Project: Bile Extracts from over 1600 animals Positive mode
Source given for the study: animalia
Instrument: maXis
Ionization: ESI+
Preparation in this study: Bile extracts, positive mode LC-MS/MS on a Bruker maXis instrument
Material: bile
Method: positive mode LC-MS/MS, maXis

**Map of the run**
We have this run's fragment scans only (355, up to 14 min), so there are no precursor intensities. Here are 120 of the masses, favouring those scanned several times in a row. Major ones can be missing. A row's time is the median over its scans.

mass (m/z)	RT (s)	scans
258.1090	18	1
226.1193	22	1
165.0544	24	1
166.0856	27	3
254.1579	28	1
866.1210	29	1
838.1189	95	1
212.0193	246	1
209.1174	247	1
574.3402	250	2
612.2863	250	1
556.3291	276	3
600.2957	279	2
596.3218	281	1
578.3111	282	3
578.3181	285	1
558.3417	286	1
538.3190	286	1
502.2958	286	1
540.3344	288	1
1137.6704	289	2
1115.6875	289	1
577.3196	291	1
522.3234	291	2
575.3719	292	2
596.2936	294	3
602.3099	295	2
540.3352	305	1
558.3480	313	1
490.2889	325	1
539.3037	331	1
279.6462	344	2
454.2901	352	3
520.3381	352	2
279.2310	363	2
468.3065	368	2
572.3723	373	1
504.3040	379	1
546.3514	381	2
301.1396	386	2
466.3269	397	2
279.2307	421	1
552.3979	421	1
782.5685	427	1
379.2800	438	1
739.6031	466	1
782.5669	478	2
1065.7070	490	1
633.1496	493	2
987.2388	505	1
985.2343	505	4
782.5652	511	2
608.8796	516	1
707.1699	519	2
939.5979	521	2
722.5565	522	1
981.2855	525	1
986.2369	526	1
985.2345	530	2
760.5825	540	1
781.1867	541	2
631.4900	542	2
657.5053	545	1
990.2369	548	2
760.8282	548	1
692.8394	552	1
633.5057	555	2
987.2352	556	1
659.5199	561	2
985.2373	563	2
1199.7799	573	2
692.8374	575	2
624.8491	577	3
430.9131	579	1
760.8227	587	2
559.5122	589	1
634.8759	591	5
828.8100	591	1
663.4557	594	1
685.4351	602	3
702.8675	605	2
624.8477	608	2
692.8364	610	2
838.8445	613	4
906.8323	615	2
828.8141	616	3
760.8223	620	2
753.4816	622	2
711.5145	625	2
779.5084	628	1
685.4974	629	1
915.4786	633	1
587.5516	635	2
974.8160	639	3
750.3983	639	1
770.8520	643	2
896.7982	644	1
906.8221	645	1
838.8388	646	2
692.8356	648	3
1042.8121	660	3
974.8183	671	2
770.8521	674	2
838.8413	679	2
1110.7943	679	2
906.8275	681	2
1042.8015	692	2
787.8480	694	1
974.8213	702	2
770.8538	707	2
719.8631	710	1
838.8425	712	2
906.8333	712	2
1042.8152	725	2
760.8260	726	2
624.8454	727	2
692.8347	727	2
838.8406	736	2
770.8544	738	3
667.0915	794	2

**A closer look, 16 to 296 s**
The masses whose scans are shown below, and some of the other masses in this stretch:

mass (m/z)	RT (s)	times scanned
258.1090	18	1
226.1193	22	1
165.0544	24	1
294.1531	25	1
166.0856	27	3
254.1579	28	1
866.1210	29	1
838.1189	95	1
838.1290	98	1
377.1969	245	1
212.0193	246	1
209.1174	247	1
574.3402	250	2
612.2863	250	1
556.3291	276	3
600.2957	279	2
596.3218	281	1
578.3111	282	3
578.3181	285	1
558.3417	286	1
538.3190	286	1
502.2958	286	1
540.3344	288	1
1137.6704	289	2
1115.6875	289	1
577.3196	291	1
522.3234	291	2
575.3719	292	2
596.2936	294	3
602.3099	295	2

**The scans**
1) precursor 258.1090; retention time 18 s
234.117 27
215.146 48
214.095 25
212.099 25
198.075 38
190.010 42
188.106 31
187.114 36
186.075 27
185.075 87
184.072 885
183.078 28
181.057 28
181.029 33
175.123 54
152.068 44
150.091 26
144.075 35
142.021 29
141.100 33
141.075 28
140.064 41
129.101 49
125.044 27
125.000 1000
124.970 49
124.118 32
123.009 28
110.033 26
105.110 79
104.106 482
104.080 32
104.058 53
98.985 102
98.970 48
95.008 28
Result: The ion is C8H21NO6P+. Class: Glycerophospholipids.
Peaks: 184.072 C5H15NO4P+; 125.000 C2H6O4P+; 104.106 C5H14NO+; 98.985 H4O4P+

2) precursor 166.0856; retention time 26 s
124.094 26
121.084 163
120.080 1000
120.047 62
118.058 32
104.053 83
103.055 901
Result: Phenylalanine, NC(Cc1ccccc1)C(=O)O; C9H11NO2, [M+H]+. No standard was run. Class: Carboxylic acids and derivatives.
Peaks: 120.080 C8H10N+ phenylalanine immonium; 103.055 C8H7+
Structure candidates for C9H11NO2 [M+H]+, most likely first: Phenylalanine, NC(Cc1ccccc1)C(=O)O: 0.92; none of these: 0.08

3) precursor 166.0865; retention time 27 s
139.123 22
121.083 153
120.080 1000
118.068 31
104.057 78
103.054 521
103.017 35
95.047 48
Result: Phenylalanine, NC(Cc1ccccc1)C(=O)O; C9H11NO2, [M+H]+. No standard was run. Class: Carboxylic acids and derivatives.
Peaks: 120.080 C8H10N+ phenylalanine immonium; 103.054 C8H7+
Structure candidates for C9H11NO2 [M+H]+, most likely first: Phenylalanine, NC(Cc1ccccc1)C(=O)O: 0.92; none of these: 0.08

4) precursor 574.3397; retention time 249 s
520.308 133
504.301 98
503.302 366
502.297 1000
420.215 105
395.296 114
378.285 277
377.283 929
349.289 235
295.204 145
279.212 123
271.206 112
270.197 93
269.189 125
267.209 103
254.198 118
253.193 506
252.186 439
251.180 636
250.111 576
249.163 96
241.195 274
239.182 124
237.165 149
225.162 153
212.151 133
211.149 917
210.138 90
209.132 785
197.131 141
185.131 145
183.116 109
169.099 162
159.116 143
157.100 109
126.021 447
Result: C29H52NO8S+; most likely C29H51NO8S as [M+H]+. No structure assigned. Class: Steroids and steroid derivatives.
Peaks: 520.308 C29H46NO5S+; 502.297 C29H44NO4S+; 377.283 C27H37O+; 295.204 C21H27O+; 269.189 C19H25O+; 267.209 C20H27+; 253.193 C19H25+; 251.180 C19H23+; 250.111 C10H20NO4S+; 249.163 C19H21+; 241.195 C18H25+; 239.182 C15H27S+; 225.162 C17H21+; 211.149 C16H19+; 209.132 C16H17+; 197.131 C15H17+; 185.131 C14H17+; 183.116 C14H15+; 159.116 C12H15+; 157.100 C12H13+; 126.021 C2H8NO3S+

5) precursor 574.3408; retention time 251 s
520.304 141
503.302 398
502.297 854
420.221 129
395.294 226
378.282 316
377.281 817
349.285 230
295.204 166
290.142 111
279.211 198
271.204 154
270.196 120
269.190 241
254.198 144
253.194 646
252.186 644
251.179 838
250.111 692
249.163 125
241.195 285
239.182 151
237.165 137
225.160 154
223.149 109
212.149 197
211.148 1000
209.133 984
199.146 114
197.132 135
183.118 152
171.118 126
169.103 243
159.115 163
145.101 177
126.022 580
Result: C29H52NO8S+; most likely C29H51NO8S as [M+H]+. No structure assigned. Class: Steroids and steroid derivatives.
Peaks: 502.297 C29H44NO4S+; 377.281 C27H37O+; 295.204 C21H27O+; 290.142 C13H24NO4S+; 271.204 C19H27O+; 269.190 C19H25O+; 253.194 C19H25+; 251.179 C19H23+; 250.111 C10H20NO4S+; 249.163 C19H21+; 241.195 C18H25+; 239.182 C15H27S+; 223.149 C17H19+; 211.148 C16H19+; 209.133 C16H17+; 199.146 C15H19+; 197.132 C15H17+; 183.118 C11H19S+; 171.118 C13H15+; 169.103 C10H17S+; 159.115 C12H15+; 145.101 C11H13+; 126.022 C2H8NO3S+

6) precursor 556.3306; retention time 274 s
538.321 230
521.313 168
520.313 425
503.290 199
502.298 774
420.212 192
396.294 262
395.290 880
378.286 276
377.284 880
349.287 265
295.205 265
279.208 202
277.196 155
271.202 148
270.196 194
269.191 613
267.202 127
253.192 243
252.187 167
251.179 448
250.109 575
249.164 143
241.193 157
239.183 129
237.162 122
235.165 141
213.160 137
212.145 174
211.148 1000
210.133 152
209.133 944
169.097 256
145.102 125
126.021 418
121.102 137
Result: The ion is C29H50NO7S+. Class: Steroids and steroid derivatives.
Peaks: 538.321 C29H48NO6S+; 520.313 C29H46NO5S+; 502.298 C29H44NO4S+; 395.290 C27H39O2+; 349.287 C26H37+; 295.205 C21H27O+; 279.208 C21H27+; 251.179 C19H23+; 249.164 C19H21+; 241.193 C18H25+; 239.183 C15H27S+; 237.162 C18H21+; 212.145 C12H22NS+; 211.148 C16H19+; 210.133 C8H20NO5+; 209.133 C16H17+; 145.102 C11H13+; 126.021 C2H8NO3S+; 121.102 C9H13+

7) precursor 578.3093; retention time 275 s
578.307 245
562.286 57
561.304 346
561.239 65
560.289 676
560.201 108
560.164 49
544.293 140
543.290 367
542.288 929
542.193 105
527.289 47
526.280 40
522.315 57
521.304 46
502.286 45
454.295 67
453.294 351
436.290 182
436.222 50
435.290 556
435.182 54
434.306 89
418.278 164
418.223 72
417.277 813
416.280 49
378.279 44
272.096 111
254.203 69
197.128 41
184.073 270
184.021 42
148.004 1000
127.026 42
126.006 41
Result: C29H49NNaO7S+; most likely C29H49NO7S as [M+Na]+. No structure assigned. Class: Steroids and steroid derivatives.
Peaks: 578.307 C29H49NNaO7S+ precursor; 502.286 C25H44NO7S+; 453.294 C27H42NaO4+; 436.290 C25H42NO3S+; 435.182 C21H32NaO6S+; 272.096 C12H18NO4S+

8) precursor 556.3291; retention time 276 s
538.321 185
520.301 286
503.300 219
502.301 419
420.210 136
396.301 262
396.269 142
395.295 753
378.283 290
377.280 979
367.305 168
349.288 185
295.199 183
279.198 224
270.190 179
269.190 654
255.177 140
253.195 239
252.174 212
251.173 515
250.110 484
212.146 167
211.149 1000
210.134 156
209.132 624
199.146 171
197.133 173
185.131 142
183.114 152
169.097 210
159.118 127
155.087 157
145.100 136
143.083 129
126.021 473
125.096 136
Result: The ion is C29H50NO7S+. Class: Steroids and steroid derivatives.
Peaks: 538.321 C29H48NO6S+; 503.300 C26H47O7S+; 502.301 C29H44NO4S+; 377.280 C27H37O+; 367.305 C23H43OS+; 349.288 C26H37+; 270.190 C15H28NOS+; 269.190 C19H25O+; 255.177 C15H27OS+; 253.195 C19H25+; 250.110 C10H20NO4S+; 212.146 C12H22NS+; 211.149 C16H19+; 209.132 C16H17+; 199.146 C15H19+; 197.133 C15H17+; 185.131 C14H17+; 159.118 C12H15+; 155.087 C9H15S+; 145.100 C11H13+; 126.021 C2H8NO3S+; 125.096 C8H13O+

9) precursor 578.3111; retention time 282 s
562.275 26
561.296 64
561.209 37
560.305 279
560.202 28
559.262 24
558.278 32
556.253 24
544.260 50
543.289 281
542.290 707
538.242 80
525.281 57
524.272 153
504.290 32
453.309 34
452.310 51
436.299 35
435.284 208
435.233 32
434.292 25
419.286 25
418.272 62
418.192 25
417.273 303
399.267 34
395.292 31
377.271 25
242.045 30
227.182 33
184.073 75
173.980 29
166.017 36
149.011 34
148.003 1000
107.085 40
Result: C29H49NNaO7S+; most likely C29H49NO7S as [M+Na]+. No structure assigned. Class: Steroids and steroid derivatives.
Peaks: 560.305 C29H47NNaO6S+; 525.281 C26H46NaO7S+; 452.310 C27H43NNaO3+; 107.085 C8H11+

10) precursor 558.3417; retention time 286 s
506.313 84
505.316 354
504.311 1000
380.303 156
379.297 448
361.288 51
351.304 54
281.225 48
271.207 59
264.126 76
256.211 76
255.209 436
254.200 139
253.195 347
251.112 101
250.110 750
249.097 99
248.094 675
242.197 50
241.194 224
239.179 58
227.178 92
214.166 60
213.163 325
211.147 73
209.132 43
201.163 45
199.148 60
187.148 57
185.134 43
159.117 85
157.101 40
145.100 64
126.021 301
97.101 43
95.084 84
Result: The ion is C29H52NO7S+. Class: Steroids and steroid derivatives.
Peaks: 504.311 C29H46NO4S+; 379.297 C27H39O+; 281.225 C21H29+; 264.126 C11H22NO4S+; 255.209 C19H27+; 253.195 C19H25+; 250.110 C10H20NO4S+; 248.094 C10H18NO4S+; 241.194 C18H25+; 239.179 C18H23+; 227.178 C17H23+; 213.163 C16H21+; 211.147 C16H19+; 209.132 C16H17+; 201.163 C15H21+; 199.148 C15H19+; 187.148 C14H19+; 185.134 C14H17+; 159.117 C12H15+; 145.100 C11H13+; 126.021 C2H8NO3S+; 97.101 C7H13+; 95.084 C7H11+

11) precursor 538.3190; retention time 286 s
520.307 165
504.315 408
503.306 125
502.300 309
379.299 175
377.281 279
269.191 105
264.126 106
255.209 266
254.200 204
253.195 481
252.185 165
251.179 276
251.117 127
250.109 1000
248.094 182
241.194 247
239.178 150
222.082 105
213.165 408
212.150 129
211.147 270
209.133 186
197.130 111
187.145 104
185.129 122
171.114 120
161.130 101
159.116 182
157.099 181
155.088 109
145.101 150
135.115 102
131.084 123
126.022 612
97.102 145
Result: The ion is C29H48NO6S+. Class: Steroids and steroid derivatives.
Peaks: 520.307 C29H46NO5S+; 502.300 C29H44NO4S+; 377.281 C27H37O+; 264.126 C11H22NO4S+; 255.209 C19H27+; 253.195 C19H25+; 251.179 C19H23+; 248.094 C10H18NO4S+; 241.194 C18H25+; 239.178 C18H23+; 211.147 C16H19+; 209.133 C16H17+; 159.116 C12H15+; 155.088 C9H15S+; 145.101 C11H13+; 131.084 C10H11+; 126.022 C2H8NO3S+; 97.102 C7H13+

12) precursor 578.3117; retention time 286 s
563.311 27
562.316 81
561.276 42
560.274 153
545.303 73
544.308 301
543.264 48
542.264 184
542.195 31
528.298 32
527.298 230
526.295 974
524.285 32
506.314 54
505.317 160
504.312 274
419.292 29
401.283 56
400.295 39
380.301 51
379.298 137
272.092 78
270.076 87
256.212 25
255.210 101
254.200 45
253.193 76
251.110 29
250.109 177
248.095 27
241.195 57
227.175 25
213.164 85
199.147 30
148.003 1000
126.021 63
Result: C29H49NNaO7S+; most likely C29H49NO7S as [M+Na]+. No structure assigned. Class: Steroids and steroid derivatives.
Peaks: 504.312 C27H47NNaO4S+; 241.195 C18H25+; 213.164 C16H21+; 126.021 C2H8NO3S+

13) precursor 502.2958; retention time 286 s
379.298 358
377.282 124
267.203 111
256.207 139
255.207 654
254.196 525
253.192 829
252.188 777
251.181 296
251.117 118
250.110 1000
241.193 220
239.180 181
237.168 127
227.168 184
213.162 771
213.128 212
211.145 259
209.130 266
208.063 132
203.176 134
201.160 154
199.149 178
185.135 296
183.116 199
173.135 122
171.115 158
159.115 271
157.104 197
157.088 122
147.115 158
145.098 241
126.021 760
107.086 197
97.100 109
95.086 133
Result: The ion is C29H44NO4S+. Possibly formed in the source.
Peaks: 379.298 C27H39O+; 377.282 C27H37O+; 250.110 C10H20NO4S+; 241.193 C18H25+; 239.180 C18H23+; 237.168 C15H25S+; 213.162 C16H21+; 213.128 C15H17O+; 209.130 C16H17+; 208.063 C7H14NO4S+; 199.149 C15H19+; 185.135 C11H21S+; 183.116 C14H15+; 173.135 C10H21S+; 159.115 C12H15+; 157.104 C9H17S+; 126.021 C2H8NO3S+; 107.086 C8H11+; 97.100 C7H13+; 95.086 C7H11+

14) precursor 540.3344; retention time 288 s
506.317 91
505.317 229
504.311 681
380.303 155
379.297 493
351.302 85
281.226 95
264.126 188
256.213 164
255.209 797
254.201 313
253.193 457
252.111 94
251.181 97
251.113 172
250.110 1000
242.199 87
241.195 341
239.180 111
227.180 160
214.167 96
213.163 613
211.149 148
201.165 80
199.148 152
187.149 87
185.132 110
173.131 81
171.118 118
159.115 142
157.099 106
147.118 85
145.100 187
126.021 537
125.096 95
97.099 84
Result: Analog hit: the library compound | CC(CCC(=O)NCCS(=O)(=O)O)C1C(O)CC2C3C(O)CC4CC(O)CCC4(C)C3CCC21C | [M+H-H2O]+ | delta +42.0470 | +C3H6. Ion formula C29H50NO6S+. The formula is firmer than the structure.
Peaks: 504.311 C29H46NO4S+; 379.297 C27H39O+; 281.226 C21H29+; 264.126 C11H22NO4S+; 255.209 C19H27+; 253.193 C19H25+; 250.110 C10H20NO4S+; 241.195 C18H25+; 213.163 C16H21+; 211.149 C16H19+; 201.165 C15H21+; 199.148 C15H19+; 187.149 C14H19+; 185.132 C14H17+; 173.131 C13H17+; 171.118 C13H15+; 159.115 C12H15+; 147.118 C11H15+; 145.100 C11H13+; 126.021 C2H8NO3S+

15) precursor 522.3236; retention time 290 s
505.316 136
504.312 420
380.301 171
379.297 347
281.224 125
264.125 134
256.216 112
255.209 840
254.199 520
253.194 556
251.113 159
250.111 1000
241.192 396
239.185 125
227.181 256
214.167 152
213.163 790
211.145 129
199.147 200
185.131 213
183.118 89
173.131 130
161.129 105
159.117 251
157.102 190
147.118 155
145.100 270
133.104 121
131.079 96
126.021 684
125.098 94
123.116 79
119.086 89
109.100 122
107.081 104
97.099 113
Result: Level 3: related to the [M+H-2H2O]+ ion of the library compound, CC(CCC(=O)NCCS(=O)(=O)O)C1C(O)CC2C3C(O)CC4CC(O)CCC4(C)C3CCC21C, with +C3H6 (+42.0470 Da). That gives C29H48NO5S+. The formula is firmer than the structure.
Peaks: 504.312 C29H46NO4S+; 379.297 C27H39O+; 281.224 C21H29+; 264.125 C11H22NO4S+; 255.209 C19H27+; 253.194 C19H25+; 250.111 C10H20NO4S+; 213.163 C16H21+; 199.147 C15H19+; 185.131 C14H17+; 183.118 C14H15+; 173.131 C13H17+; 159.117 C12H15+; 157.102 C12H13+; 147.118 C11H15+; 145.100 C11H13+; 133.104 C7H17S+; 126.021 C2H8NO3S+

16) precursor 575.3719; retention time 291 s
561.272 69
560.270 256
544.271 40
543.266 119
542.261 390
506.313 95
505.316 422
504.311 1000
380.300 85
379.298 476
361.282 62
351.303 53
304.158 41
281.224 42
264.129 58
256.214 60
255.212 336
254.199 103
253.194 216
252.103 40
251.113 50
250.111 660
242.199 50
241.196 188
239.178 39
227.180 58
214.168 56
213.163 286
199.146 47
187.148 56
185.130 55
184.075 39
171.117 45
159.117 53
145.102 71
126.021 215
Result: Tentatively CC(CCCC(C)C1CCC2C3C(O)CC4CC(O)CCC4(C)C3CC(O)C12C)C(=O)NCCS(=O)(=O)O or a related isomer (C29H51NO7S, [M+NH4]+).
Peaks: 504.311 C29H46NO4S+; 304.158 C14H26NO4S+; 253.194 C19H25+; 250.111 C10H20NO4S+; 227.180 C17H23+; 213.163 C16H21+; 199.146 C10H19N2O2+; 187.148 C14H19+; 171.117 C13H15+; 159.117 C12H15+; 145.102 C11H13+; 126.021 C2H8NO3S+
Structure candidates for C29H51NO7S [M+NH4]+, most likely first: CC(CCCC(C)C1CCC2C3C(O)CC4CC(O)CCC4(C)C3CC(O)C12C)C(=O)NCCS(=O)(=O)O: 0.15; CC(CCCC(C)C1C(O)CC2C3C(O)CC4CC(O)CCC4(C)C3CCC21C)C(=O)NCCS(=O)(=O)O (in silico): 0.05; none of these: 0.80

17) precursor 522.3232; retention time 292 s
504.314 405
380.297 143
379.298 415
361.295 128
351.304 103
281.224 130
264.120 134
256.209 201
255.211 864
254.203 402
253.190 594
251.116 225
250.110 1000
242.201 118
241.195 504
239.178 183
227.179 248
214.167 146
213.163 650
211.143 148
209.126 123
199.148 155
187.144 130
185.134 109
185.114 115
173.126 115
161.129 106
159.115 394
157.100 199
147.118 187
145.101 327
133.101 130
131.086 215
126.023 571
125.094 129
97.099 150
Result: Appears at about the same time as scan 16, and together they fit one molecule, C29H51NO7S, as [M+NH4]+ there and [M+H-2H2O]+ here. So this ion is probably C29H48NO5S+.
Peaks: 504.314 C29H46NO4S+; 379.298 C27H39O+; 351.304 C26H39+; 281.224 C21H29+; 264.120 C14H18NO4+; 256.209 C15H30NS+; 255.211 C19H27+; 250.110 C10H20NO4S+; 241.195 C18H25+; 239.178 C18H23+; 227.179 C17H23+; 213.163 C16H21+; 199.148 C15H19+; 185.134 C11H21S+; 159.115 C12H15+; 157.100 C12H13+; 147.118 C11H15+; 145.101 C11H13+; 133.101 C10H13+; 131.086 C10H11+; 126.023 C2H8NO3S+; 125.094 C8H13O+

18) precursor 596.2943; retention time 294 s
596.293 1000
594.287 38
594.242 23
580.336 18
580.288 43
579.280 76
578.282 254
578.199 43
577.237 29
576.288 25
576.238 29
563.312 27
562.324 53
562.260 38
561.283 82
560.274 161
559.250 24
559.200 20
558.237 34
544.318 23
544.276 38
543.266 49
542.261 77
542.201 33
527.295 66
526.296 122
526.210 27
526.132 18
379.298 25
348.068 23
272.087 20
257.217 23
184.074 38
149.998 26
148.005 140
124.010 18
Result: Formula C30H38FN7O5 ([M+H]+), rings plus double bonds: 15. No structure assigned.
Peaks: 596.293 C30H39FN7O5+ precursor; 578.282 C30H37FN7O4+; 576.288 C30H38N7O5+; 562.260 C29H33FN7O4+; 561.283 C30H37N6O5+; 560.274 C30H35FN7O3+; 543.266 C30H35N6O4+; 348.068 C20H11FNO4+; 148.005 C4H3FNO4+

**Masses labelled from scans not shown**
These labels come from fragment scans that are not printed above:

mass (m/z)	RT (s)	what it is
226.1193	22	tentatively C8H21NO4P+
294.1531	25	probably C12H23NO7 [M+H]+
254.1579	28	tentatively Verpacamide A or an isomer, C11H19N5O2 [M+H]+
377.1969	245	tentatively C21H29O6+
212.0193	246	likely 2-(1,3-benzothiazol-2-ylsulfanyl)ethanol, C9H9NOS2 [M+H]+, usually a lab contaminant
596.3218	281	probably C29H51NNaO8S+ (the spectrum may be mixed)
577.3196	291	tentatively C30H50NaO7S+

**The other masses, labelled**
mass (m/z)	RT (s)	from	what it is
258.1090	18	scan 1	C8H21NO6P+
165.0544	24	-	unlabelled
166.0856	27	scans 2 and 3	Phenylalanine, C9H11NO2 [M+H]+
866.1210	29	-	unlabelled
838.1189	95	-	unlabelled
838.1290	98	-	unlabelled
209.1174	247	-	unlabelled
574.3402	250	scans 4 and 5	probably C29H51NO8S [M+H]+
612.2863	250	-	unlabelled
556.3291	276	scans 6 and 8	C29H50NO7S+
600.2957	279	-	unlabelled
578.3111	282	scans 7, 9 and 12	probably C29H49NO7S [M+Na]+
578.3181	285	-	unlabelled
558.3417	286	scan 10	C29H52NO7S+
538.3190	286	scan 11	C29H48NO6S+
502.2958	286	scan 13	probably C29H44NO4S+
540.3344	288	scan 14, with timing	probably [M+H-H2O]+ of the molecule that gives 575.3719 (C29H51NO7S)
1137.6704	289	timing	probably [2M+Na]+ of the molecule that gives 575.3719 (C29H51NO7S)
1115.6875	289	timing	probably [2M+H]+ of the molecule that gives 575.3719 (C29H51NO7S)
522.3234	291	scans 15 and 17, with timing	probably [M+H-2H2O]+ of the molecule that gives 575.3719 (C29H51NO7S)
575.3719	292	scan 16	tentatively CC(CCCC(C)C1CCC2C3C(O)CC4CC(O)CCC4(C)C3CC(O)C12C)C(=O)NCCS(=O)(=O)O or an isomer, C29H51NO7S [M+NH4]+
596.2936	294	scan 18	probably C30H38FN7O5 [M+H]+
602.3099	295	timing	probably [M+2Na-H]+ of the molecule that gives 575.3719 (C29H51NO7S)

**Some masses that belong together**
- At 292 s, 6 masses probably come from one molecule, tentatively CC(CCCC(C)C1CCC2C3C(O)CC4CC(O)CCC4(C)C3CC(O)C12C)C(=O)NCCS(=O)(=O)O or an isomer (C29H51NO7S): 575.3719 [M+NH4]+, 540.3344 [M+H-H2O]+, 522.3234 [M+H-2H2O]+, 602.3099 [M+2Na-H]+, 1115.6875 [2M+H]+ and 1137.6704 [2M+Na]+.